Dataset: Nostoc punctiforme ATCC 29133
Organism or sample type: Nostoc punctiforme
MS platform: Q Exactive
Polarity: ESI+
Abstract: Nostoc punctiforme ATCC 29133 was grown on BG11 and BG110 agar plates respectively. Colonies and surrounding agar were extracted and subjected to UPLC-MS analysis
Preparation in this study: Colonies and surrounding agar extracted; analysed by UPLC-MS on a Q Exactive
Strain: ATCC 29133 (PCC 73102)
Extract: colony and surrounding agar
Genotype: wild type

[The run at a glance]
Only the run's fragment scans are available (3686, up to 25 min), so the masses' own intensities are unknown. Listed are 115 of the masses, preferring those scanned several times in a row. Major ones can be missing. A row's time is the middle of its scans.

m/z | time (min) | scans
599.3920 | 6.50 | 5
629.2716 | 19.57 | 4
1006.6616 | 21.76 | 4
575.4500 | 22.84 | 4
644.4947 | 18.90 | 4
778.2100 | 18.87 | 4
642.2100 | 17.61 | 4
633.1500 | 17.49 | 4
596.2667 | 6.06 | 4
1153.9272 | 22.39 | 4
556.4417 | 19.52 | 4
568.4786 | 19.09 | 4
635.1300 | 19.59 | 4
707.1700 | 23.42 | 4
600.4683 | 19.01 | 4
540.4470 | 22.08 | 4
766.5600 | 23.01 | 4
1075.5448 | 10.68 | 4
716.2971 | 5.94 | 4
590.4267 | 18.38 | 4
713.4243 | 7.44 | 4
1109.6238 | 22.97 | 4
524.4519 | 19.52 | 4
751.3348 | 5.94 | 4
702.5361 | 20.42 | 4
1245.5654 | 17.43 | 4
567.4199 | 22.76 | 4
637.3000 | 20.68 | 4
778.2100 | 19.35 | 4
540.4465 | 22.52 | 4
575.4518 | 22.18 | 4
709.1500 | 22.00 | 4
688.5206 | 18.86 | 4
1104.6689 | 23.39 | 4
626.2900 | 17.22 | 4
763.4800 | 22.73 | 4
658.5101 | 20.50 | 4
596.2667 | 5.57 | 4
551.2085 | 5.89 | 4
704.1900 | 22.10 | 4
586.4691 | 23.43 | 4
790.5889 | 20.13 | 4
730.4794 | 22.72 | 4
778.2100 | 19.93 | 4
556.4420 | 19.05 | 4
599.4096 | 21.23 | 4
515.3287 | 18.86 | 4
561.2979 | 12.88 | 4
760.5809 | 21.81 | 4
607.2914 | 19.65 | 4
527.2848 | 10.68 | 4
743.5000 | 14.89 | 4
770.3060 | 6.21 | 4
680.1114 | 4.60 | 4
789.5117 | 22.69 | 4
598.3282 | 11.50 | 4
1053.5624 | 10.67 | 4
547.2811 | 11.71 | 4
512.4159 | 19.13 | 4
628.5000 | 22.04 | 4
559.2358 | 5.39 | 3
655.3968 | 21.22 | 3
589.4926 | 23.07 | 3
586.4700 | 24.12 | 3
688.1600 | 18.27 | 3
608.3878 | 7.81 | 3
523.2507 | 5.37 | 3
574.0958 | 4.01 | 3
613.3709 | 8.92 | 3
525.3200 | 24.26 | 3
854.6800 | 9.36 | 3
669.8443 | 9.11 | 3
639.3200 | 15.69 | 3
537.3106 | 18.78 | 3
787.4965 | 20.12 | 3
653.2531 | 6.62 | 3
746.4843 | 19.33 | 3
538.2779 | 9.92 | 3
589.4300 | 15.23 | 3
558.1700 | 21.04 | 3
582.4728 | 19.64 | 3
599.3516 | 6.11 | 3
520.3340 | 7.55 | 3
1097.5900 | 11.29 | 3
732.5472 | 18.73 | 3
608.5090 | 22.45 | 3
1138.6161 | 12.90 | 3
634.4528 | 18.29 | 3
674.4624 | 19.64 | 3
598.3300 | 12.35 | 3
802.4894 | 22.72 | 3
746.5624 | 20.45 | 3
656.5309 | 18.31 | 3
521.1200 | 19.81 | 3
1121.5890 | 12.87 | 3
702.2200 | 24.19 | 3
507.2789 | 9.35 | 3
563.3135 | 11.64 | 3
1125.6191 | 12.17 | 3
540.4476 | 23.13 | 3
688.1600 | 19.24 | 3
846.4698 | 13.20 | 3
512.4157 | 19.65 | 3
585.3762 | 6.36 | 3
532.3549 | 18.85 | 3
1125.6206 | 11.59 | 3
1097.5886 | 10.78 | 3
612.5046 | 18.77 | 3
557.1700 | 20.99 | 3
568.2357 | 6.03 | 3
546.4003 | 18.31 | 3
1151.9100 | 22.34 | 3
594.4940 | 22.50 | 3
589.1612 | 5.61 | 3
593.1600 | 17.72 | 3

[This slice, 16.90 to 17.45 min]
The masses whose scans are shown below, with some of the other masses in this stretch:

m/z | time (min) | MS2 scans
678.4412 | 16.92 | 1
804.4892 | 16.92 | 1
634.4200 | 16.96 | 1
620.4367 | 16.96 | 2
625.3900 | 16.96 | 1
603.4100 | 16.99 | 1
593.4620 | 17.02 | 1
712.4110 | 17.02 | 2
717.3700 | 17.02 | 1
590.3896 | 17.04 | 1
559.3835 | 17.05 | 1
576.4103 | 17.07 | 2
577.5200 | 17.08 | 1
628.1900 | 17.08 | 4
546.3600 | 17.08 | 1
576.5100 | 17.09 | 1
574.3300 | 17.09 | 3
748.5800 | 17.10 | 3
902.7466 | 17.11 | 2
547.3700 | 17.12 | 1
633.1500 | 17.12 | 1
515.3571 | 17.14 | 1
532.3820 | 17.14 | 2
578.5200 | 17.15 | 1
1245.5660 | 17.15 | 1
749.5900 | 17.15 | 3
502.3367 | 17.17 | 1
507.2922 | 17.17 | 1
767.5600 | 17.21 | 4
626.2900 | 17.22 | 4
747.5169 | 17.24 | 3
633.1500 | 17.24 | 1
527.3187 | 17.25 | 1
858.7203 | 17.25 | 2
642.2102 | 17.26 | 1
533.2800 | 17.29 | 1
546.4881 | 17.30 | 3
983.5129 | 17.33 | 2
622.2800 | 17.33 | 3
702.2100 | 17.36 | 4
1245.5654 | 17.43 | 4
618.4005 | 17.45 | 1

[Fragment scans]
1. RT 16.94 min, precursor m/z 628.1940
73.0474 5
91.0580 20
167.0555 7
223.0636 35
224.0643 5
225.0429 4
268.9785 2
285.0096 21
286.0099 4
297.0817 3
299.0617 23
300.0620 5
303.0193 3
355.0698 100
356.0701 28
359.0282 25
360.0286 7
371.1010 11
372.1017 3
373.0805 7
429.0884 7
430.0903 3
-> Reads as siloxane background ion. Confidence 0.95.

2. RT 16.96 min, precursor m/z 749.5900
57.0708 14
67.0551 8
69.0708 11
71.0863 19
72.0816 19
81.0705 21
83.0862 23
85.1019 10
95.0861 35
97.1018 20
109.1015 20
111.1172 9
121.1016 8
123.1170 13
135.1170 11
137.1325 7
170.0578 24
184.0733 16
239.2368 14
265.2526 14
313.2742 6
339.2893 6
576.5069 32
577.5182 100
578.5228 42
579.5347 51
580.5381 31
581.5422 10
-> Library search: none. No confident formula. By mass alone: 137.1325 C10H17+, 135.1170 C10H15+, 123.1170 C9H15+, 121.1016 C9H13+, 111.1172 C8H15+, 109.1015 C8H13+, 97.1018 C7H13+, 95.0861 C7H11+, 85.1019 C6H13+, 83.0862 C6H11+, 81.0705 C6H9+, 72.0816 C4H10N+, 71.0863 C5H11+, 69.0708 C5H9+, 67.0551 C5H7+, 57.0708 C4H9+.

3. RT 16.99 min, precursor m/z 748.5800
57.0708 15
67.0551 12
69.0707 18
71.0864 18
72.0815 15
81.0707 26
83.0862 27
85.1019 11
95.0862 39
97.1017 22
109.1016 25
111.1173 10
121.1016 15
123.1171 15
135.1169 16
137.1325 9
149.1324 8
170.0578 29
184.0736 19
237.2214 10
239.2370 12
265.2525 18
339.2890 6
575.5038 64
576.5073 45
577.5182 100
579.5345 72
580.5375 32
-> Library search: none. No confident formula. By mass alone: 149.1324 C11H17+, 137.1325 C10H17+, 135.1169 C10H15+, 123.1171 C9H15+, 121.1016 C9H13+, 111.1173 C8H15+, 109.1016 C8H13+, 97.1017 C7H13+, 95.0862 C7H11+, 85.1019 C6H13+, 83.0862 C6H11+, 81.0707 C6H9+, 72.0815 C4H10N+, 71.0864 C5H11+, 69.0707 C5H9+, 67.0551 C5H7+, 57.0708 C4H9+.

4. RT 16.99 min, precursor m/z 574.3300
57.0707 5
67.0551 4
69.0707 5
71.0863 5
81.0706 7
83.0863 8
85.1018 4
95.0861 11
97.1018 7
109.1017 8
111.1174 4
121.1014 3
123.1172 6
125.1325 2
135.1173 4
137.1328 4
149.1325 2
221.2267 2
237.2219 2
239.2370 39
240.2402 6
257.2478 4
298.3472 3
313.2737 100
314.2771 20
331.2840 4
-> Tentatively the lipid SQMG 16:0 (C25H48O11S, [M+NH4]+). Confidence 0.57.
Peak formulas, by exact mass:
m/z 57.0707 C4H9+
m/z 69.0707 C5H9+
m/z 71.0863 C5H11+
m/z 81.0706 C6H9+
m/z 83.0863 C6H11+
m/z 85.1018 C6H13+
m/z 95.0861 C7H11+
m/z 97.1018 C7H13+
m/z 109.1017 C8H13+
m/z 123.1172 C9H15+
m/z 135.1173 C10H15+
m/z 239.2370 C16H31O+
m/z 257.2478 C16H33O2+
m/z 313.2737 C19H37O3+

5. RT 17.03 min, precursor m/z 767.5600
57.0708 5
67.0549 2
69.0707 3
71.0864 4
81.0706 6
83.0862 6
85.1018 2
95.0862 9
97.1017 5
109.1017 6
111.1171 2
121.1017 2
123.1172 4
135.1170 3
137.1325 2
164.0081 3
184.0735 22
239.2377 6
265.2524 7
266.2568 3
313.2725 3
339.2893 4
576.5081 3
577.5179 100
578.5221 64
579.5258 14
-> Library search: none. No confident formula. By mass alone: 109.1017 C8H13+, 95.0862 C7H11+, 83.0862 C6H11+, 81.0706 C6H9+.

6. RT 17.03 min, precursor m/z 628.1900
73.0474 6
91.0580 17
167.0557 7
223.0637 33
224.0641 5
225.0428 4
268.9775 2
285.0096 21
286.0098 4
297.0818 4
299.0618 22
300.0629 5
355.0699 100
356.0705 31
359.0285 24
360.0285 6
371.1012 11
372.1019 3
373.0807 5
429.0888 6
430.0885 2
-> Reads as siloxane background ion. Confidence 0.95.

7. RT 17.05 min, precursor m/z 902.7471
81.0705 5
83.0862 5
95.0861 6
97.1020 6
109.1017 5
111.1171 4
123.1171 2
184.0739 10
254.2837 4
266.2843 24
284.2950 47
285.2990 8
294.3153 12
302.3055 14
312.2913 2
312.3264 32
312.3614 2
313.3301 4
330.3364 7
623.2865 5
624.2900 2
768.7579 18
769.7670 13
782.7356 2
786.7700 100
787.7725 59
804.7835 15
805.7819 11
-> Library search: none. No confident formula. By mass alone: 97.1020 C7H13+, 95.0861 C7H11+, 83.0862 C6H11+, 81.0705 C6H9+.

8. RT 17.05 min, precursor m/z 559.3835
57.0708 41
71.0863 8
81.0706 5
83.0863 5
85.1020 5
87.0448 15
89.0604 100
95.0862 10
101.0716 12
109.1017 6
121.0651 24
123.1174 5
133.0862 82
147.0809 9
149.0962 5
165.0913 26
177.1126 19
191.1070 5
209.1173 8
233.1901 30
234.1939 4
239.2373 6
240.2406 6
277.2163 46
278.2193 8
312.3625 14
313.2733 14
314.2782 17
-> Tentatively Anapoe-X-114, CC(C)(C)CC(C)(C)c1ccc(OCCOCCOCCOCCOCCOCCOCCOCCO)cc1 (C30H54O9, [M+H]+). Confidence 0.67. Likely class: Benzene and substituted derivatives.
Possible structures for C30H54O9 [M+H]+ (probability):
Anapoe-X-114, CC(C)(C)CC(C)(C)c1ccc(OCCOCCOCCOCCOCCOCCOCCOCCO)cc1: 0.67
not listed: 0.33
Peak formulas, by exact mass:
m/z 57.0708 C4H9+
m/z 71.0863 C5H11+
m/z 81.0706 C6H9+
m/z 83.0863 C6H11+
m/z 85.1020 C6H13+
m/z 87.0448 C4H7O2+
m/z 89.0604 C4H9O2+
m/z 95.0862 C7H11+
m/z 109.1017 C8H13+
m/z 121.0651 C8H9O+
m/z 123.1174 C9H15+
m/z 133.0862 C6H13O3+
m/z 147.0809 C10H11O+
m/z 149.0962 C10H13O+
m/z 165.0913 C10H13O2+
m/z 177.1126 C8H17O4+
m/z 191.1070 C12H15O2+
m/z 209.1173 C12H17O3+
m/z 233.1901 C16H25O+
m/z 239.2373 C16H31O+
m/z 277.2163 C18H29O2+

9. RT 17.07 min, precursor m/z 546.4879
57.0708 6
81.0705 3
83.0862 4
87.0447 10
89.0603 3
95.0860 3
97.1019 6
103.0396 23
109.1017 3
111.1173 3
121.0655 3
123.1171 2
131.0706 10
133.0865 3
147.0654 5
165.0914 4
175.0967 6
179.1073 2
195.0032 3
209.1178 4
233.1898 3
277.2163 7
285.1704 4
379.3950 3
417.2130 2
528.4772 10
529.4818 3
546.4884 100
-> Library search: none. No confident formula. Mass differences fit H2O to 528.4772. By mass alone: 133.0865 C6H13O3+, 123.1171 C9H15+, 121.0655 C8H9O+, 111.1173 C8H15+, 109.1017 C8H13+, 103.0396 C4H7O3+, 97.1019 C7H13+, 95.0860 C7H11+, 89.0603 C4H9O2+, 87.0447 C4H7O2+, 83.0862 C6H11+, 81.0705 C6H9+, 57.0708 C4H9+. Often a marker: 89.0603 (polyethylene glycol unit); isomers are possible.

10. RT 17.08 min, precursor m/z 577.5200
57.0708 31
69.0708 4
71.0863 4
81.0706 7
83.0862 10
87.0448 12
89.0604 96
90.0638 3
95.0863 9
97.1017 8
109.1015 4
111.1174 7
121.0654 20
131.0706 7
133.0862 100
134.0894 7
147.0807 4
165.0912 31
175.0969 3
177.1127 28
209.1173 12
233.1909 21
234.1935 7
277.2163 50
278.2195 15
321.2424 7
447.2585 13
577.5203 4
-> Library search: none. No confident formula. By mass alone: 121.0654 C8H9O+, 111.1174 C8H15+, 97.1017 C7H13+, 95.0863 C7H11+, 89.0604 C4H9O2+, 87.0448 C4H7O2+, 83.0862 C6H11+, 81.0706 C6H9+, 57.0708 C4H9+. Often a marker: 89.0604 (polyethylene glycol unit); isomers are possible.

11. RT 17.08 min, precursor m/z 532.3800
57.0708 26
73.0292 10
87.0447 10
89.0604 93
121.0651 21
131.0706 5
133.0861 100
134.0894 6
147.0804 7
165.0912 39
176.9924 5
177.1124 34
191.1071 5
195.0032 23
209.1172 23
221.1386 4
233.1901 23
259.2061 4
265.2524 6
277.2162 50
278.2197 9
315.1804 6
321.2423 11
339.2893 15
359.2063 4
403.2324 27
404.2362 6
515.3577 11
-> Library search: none. No confident formula. By mass alone: 89.0604 C4H9O2+, 87.0447 C4H7O2+, 73.0292 C3H5O2+, 57.0708 C4H9+. Often a marker: 89.0604 (polyethylene glycol unit); isomers are possible.

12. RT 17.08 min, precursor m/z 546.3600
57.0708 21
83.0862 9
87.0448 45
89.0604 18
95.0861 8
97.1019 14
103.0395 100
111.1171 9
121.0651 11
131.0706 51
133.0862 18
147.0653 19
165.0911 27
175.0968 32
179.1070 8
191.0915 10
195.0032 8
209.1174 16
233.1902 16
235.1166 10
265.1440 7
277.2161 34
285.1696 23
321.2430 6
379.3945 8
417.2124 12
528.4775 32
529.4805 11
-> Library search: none. No confident formula. By mass alone: 111.1171 C8H15+, 103.0395 C4H7O3+, 97.1019 C7H13+, 95.0861 C7H11+, 89.0604 C4H9O2+, 87.0448 C4H7O2+, 83.0862 C6H11+, 57.0708 C4H9+. Often a marker: 89.0604 (polyethylene glycol unit); isomers are possible.

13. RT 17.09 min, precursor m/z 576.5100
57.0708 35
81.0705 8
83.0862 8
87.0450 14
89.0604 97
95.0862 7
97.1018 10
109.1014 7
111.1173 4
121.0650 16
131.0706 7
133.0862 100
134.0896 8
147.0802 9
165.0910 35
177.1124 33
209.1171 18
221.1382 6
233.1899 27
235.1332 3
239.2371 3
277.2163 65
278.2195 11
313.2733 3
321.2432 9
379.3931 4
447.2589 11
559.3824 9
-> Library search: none. No confident formula. By mass alone: 109.1014 C8H13+, 97.1018 C7H13+, 95.0862 C7H11+, 89.0604 C4H9O2+, 87.0450 C4H7O2+, 83.0862 C6H11+, 81.0705 C6H9+, 57.0708 C4H9+. Often a marker: 89.0604 (polyethylene glycol unit); isomers are possible.

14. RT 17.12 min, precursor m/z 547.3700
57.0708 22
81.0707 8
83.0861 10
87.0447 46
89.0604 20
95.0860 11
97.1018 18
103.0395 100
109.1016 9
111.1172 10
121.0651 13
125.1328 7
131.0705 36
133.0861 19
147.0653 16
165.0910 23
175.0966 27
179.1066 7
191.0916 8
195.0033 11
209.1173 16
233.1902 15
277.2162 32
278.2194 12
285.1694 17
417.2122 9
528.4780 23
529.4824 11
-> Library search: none. No confident formula. By mass alone: 125.1328 C9H17+, 111.1172 C8H15+, 109.1016 C8H13+, 103.0395 C4H7O3+, 97.1018 C7H13+, 95.0860 C7H11+, 89.0604 C4H9O2+, 87.0447 C4H7O2+, 83.0861 C6H11+, 81.0707 C6H9+, 57.0708 C4H9+. Often a marker: 89.0604 (polyethylene glycol unit); isomers are possible.

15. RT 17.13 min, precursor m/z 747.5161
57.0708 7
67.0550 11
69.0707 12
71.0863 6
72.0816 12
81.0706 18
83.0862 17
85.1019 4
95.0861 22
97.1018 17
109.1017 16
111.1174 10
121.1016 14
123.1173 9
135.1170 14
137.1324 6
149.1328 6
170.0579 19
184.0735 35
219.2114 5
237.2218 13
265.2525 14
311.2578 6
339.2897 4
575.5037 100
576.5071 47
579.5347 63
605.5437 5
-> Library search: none. Tentative formulas, best first: C42H71N2O9+ 0.16. By mass alone: 149.1328 C11H17+, 137.1324 C10H17+, 135.1170 C10H15+, 123.1173 C9H15+, 121.1016 C9H13+, 111.1174 C8H15+, 109.1017 C8H13+, 97.1018 C7H13+, 95.0861 C7H11+, 83.0862 C6H11+, 81.0706 C6H9+, 72.0816 C4H10N+, 71.0863 C5H11+, 69.0707 C5H9+, 67.0550 C5H7+, 57.0708 C4H9+.

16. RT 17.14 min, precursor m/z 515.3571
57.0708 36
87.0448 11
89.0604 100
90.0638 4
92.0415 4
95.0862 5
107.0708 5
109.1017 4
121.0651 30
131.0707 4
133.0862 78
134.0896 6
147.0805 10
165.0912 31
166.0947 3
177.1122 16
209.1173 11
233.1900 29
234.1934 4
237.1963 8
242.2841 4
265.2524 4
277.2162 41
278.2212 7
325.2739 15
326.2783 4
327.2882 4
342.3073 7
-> Likely CC(C)(C)CC(C)(C)c1ccc(OCCOCCOCCOCCOCCOCCOCCO)cc1 (C28H50O8, [M+H]+). Confidence 0.70.
Possible structures for C28H50O8 [M+H]+ (probability):
CC(C)(C)CC(C)(C)c1ccc(OCCOCCOCCOCCOCCOCCOCCO)cc1: 0.70
not listed: 0.30
Peak formulas, by exact mass:
m/z 57.0708 C4H9+ (*C(C)(C)C)
m/z 87.0448 C4H7O2+
m/z 95.0862 C7H11+
m/z 107.0708 C4H11O3+ (*OCCOCCO)
m/z 121.0651 C8H9O+
m/z 147.0805 C10H11O+
m/z 165.0912 C10H13O2+
m/z 209.1173 C12H17O3+
m/z 233.1900 C16H25O+ (*CCOc1ccc(C(C)(C)CC(C)(C)C)cc1)
m/z 277.2162 C18H29O2+ (*CCOCCOc1ccc(C(C)(C)CC(C)(C)C)cc1)
m/z 325.2739 C20H37O3+

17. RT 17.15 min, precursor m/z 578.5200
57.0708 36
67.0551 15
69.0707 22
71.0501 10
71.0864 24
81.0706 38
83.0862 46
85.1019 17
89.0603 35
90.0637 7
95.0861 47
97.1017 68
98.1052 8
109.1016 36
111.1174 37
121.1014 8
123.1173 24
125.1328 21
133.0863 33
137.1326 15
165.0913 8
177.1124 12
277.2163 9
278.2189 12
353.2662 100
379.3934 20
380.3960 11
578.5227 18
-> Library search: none. No confident formula. By mass alone: 137.1326 C10H17+, 125.1328 C9H17+, 123.1173 C9H15+, 121.1014 C9H13+, 111.1174 C8H15+, 109.1016 C8H13+, 97.1017 C7H13+, 95.0861 C7H11+, 89.0603 C4H9O2+, 85.1019 C6H13+, 83.0862 C6H11+, 81.0706 C6H9+, 71.0864 C5H11+, 71.0501 C4H7O+, 69.0707 C5H9+, 67.0551 C5H7+, 57.0708 C4H9+. Often a marker: 89.0603 (polyethylene glycol unit); isomers are possible.

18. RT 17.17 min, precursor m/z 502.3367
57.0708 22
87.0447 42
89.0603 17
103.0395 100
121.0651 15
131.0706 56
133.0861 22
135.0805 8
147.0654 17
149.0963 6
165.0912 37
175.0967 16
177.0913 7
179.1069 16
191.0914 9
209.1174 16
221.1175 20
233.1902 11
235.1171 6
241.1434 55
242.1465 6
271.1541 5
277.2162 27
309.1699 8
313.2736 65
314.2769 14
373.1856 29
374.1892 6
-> Tentatively CC(C)(C)CC(C)(C)c1ccc(OCCOCCOCCOCCOCCOCC(=O)O)cc1 (C26H44O8, [M+NH4]+). Confidence 0.57.
Possible structures for C26H44O8 [M+NH4]+ (probability):
CC(C)(C)CC(C)(C)c1ccc(OCCOCCOCCOCCOCCOCC(=O)O)cc1: 0.57
CCCCCCCCc1ccc(OCCOCCOCCOCCOCCOCC(=O)O)cc1: 0.12
CCCCCC(C)(C)c1ccc(OCCOCCOCCOCCOCCOCC(=O)O)cc1: 0.03
not listed: 0.28
Peak formulas, by exact mass:
m/z 57.0708 C4H9+
m/z 87.0447 C4H7O2+
m/z 89.0603 C4H9O2+
m/z 103.0395 C4H7O3+
m/z 121.0651 C8H9O+
m/z 131.0706 C6H11O3+
m/z 133.0861 C6H13O3+
m/z 135.0805 C9H11O+
m/z 147.0654 C6H11O4+
m/z 149.0963 C10H13O+
m/z 165.0912 C10H13O2+
m/z 175.0967 C8H15O4+
m/z 177.0913 C11H13O2+
m/z 179.1069 C11H15O2+
m/z 191.0914 C8H15O5+
m/z 209.1174 C12H17O3+
m/z 221.1175 C13H17O3+
m/z 233.1902 C16H25O+
m/z 241.1434 C13H21O4+
m/z 271.1541 C14H23O5+
m/z 277.2162 C18H29O2+
m/z 313.2736 C19H37O3+
m/z 373.1856 C18H29O8+

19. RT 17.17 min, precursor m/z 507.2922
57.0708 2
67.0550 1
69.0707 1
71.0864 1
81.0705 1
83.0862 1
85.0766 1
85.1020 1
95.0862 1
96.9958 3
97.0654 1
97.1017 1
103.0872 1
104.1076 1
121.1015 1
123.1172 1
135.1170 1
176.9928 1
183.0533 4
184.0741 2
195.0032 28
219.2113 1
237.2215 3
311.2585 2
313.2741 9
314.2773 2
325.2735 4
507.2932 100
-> Comes out with scan 18, and together they fit one molecule, C26H44O8, as [M+NH4]+ there and [M+Na]+ here. That would make the ion C26H44NaO8+.

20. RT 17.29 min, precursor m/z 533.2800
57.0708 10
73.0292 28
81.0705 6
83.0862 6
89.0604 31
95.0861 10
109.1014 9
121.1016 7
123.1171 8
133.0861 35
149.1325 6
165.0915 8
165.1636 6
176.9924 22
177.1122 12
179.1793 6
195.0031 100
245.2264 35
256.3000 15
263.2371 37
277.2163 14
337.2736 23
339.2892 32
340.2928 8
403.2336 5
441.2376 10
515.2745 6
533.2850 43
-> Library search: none. No confident formula. By mass alone: 149.1325 C11H17+, 123.1171 C9H15+, 121.1016 C9H13+, 109.1014 C8H13+, 95.0861 C7H11+, 89.0604 C4H9O2+, 83.0862 C6H11+, 81.0705 C6H9+, 73.0292 C3H5O2+, 57.0708 C4H9+. Often a marker: 89.0604 (polyethylene glycol unit); isomers are possible.

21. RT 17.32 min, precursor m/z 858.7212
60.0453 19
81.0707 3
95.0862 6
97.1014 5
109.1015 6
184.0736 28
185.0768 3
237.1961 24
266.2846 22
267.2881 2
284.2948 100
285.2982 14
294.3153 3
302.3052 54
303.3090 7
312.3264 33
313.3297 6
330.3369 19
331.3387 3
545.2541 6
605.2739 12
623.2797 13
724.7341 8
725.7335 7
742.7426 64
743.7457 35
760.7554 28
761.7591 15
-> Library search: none. No confident formula. By mass alone: 109.1015 C8H13+, 97.1014 C7H13+, 95.0862 C7H11+, 60.0453 C2H6NO+.

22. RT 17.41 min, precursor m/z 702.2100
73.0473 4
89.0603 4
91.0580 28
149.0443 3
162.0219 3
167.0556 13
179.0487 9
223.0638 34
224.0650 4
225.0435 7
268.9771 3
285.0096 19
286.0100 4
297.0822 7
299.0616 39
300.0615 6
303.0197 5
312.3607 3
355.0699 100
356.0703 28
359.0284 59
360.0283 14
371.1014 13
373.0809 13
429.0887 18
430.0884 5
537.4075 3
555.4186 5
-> Reads as siloxane background ion. Confidence 0.95.

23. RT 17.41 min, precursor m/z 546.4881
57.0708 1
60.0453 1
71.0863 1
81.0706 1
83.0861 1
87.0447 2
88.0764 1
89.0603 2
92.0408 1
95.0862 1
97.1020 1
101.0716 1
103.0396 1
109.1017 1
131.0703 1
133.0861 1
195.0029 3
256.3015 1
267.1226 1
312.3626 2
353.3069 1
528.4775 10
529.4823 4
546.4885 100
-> Tentative composition C35H64NO3+. Confidence 0.53.
Peak formulas, by exact mass:
m/z 57.0708 C4H9+
m/z 60.0453 C2H6NO+
m/z 71.0863 C5H11+
m/z 81.0706 C6H9+
m/z 83.0861 C6H11+
m/z 87.0447 C4H7O2+
m/z 88.0764 C4H10NO+
m/z 95.0862 C7H11+
m/z 97.1020 C7H13+
m/z 103.0396 C4H7O3+
m/z 109.1017 C8H13+
m/z 131.0703 C6H11O3+
m/z 256.3015 C17H38N+
m/z 312.3626 C21H46N+
m/z 353.3069 C22H41O3+
m/z 528.4775 C35H62NO2+
m/z 546.4885 C35H64NO3+ (precursor)

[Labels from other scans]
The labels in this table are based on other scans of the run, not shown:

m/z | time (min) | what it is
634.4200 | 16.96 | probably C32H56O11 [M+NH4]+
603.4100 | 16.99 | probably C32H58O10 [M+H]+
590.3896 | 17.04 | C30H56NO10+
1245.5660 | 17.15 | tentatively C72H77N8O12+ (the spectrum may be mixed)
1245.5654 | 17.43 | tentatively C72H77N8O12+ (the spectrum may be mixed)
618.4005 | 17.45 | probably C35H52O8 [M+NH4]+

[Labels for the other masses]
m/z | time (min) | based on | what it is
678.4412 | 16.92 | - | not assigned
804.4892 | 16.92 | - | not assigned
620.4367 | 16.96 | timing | probably [M+NH4]+ of the molecule that gives 603.4100 (C32H58O10)
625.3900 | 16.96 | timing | probably [M+Na]+ of the molecule that gives 603.4100 (C32H58O10)
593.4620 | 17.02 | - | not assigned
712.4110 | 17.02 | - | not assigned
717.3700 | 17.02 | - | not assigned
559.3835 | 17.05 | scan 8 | tentatively Anapoe-X-114, C30H54O9 [M+H]+, usually a lab contaminant
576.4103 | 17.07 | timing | probably [M+NH4]+ of the molecule that gives 559.3835 (tentatively Anapoe-X-114), usually a lab contaminant
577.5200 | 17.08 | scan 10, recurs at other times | not assigned (perhaps background, or a peak's tail)
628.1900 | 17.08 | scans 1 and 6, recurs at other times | probably a siloxane background ion (perhaps background, or a peak's tail)
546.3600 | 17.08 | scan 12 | not assigned
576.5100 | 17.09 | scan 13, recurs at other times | not assigned (perhaps background, or a peak's tail)
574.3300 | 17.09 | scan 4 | tentatively SQMG 16:0, C25H48O11S [M+NH4]+
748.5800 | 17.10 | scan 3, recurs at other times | not assigned (perhaps background, or a peak's tail)
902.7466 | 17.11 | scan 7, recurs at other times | not assigned (perhaps background, or a peak's tail)
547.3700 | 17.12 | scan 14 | not assigned
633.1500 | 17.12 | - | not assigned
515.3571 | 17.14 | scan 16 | likely CC(C)(C)CC(C)(C)c1ccc(OCCOCCOCCOCCOCCOCCOCCO)cc1, C28H50O8 [M+H]+, usually a lab contaminant
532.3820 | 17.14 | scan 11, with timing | probably [M+NH4]+ of the molecule that gives 515.3571 (C28H50O8), usually a lab contaminant
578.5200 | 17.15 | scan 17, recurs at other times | not assigned (perhaps background, or a peak's tail)
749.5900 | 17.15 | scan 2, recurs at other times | not assigned (perhaps background, or a peak's tail)
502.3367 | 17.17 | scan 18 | tentatively CC(C)(C)CC(C)(C)c1ccc(OCCOCCOCCOCCOCCOCC(=O)O)cc1, C26H44O8 [M+NH4]+, usually a lab contaminant
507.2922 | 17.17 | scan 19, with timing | probably [M+Na]+ of the molecule that gives 502.3367 (C26H44O8), usually a lab contaminant
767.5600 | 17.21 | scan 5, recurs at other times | not assigned (perhaps background, or a peak's tail)
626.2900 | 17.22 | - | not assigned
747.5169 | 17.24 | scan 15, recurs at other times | not assigned (perhaps background, or a peak's tail)
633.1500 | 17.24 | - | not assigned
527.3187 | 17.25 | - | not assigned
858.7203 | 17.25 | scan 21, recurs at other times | not assigned (perhaps background, or a peak's tail)
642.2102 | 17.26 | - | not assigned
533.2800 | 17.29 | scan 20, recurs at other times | not assigned (perhaps background, or a peak's tail)
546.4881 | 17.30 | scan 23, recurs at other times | tentatively C35H64NO3+ (perhaps background, or a peak's tail)
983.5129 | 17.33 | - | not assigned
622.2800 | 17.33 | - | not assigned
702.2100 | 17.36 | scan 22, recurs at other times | probably a siloxane background ion (perhaps background, or a peak's tail)

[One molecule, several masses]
- At 16.99 min, 3 masses probably come from one molecule, C32H58O10: 603.4100 [M+H]+, 625.3900 [M+Na]+ and 620.4367 [M+NH4]+.
- At 17.05 min, 2 masses probably come from one molecule, tentatively Anapoe-X-114 (C30H54O9), usually a lab contaminant: 559.3835 [M+H]+ and 576.4103 [M+NH4]+.
- At 17.14 min, 2 masses probably come from one molecule, likely CC(C)(C)CC(C)(C)c1ccc(OCCOCCOCCOCCOCCOCCOCCO)cc1 (C28H50O8), usually a lab contaminant: 515.3571 [M+H]+ and 532.3820 [M+NH4]+.
- At 17.17 min, 2 masses probably come from one molecule, tentatively CC(C)(C)CC(C)(C)c1ccc(OCCOCCOCCOCCOCCOCC(=O)O)cc1 (C26H44O8), usually a lab contaminant: 502.3367 [M+NH4]+ and 507.2922 [M+Na]+.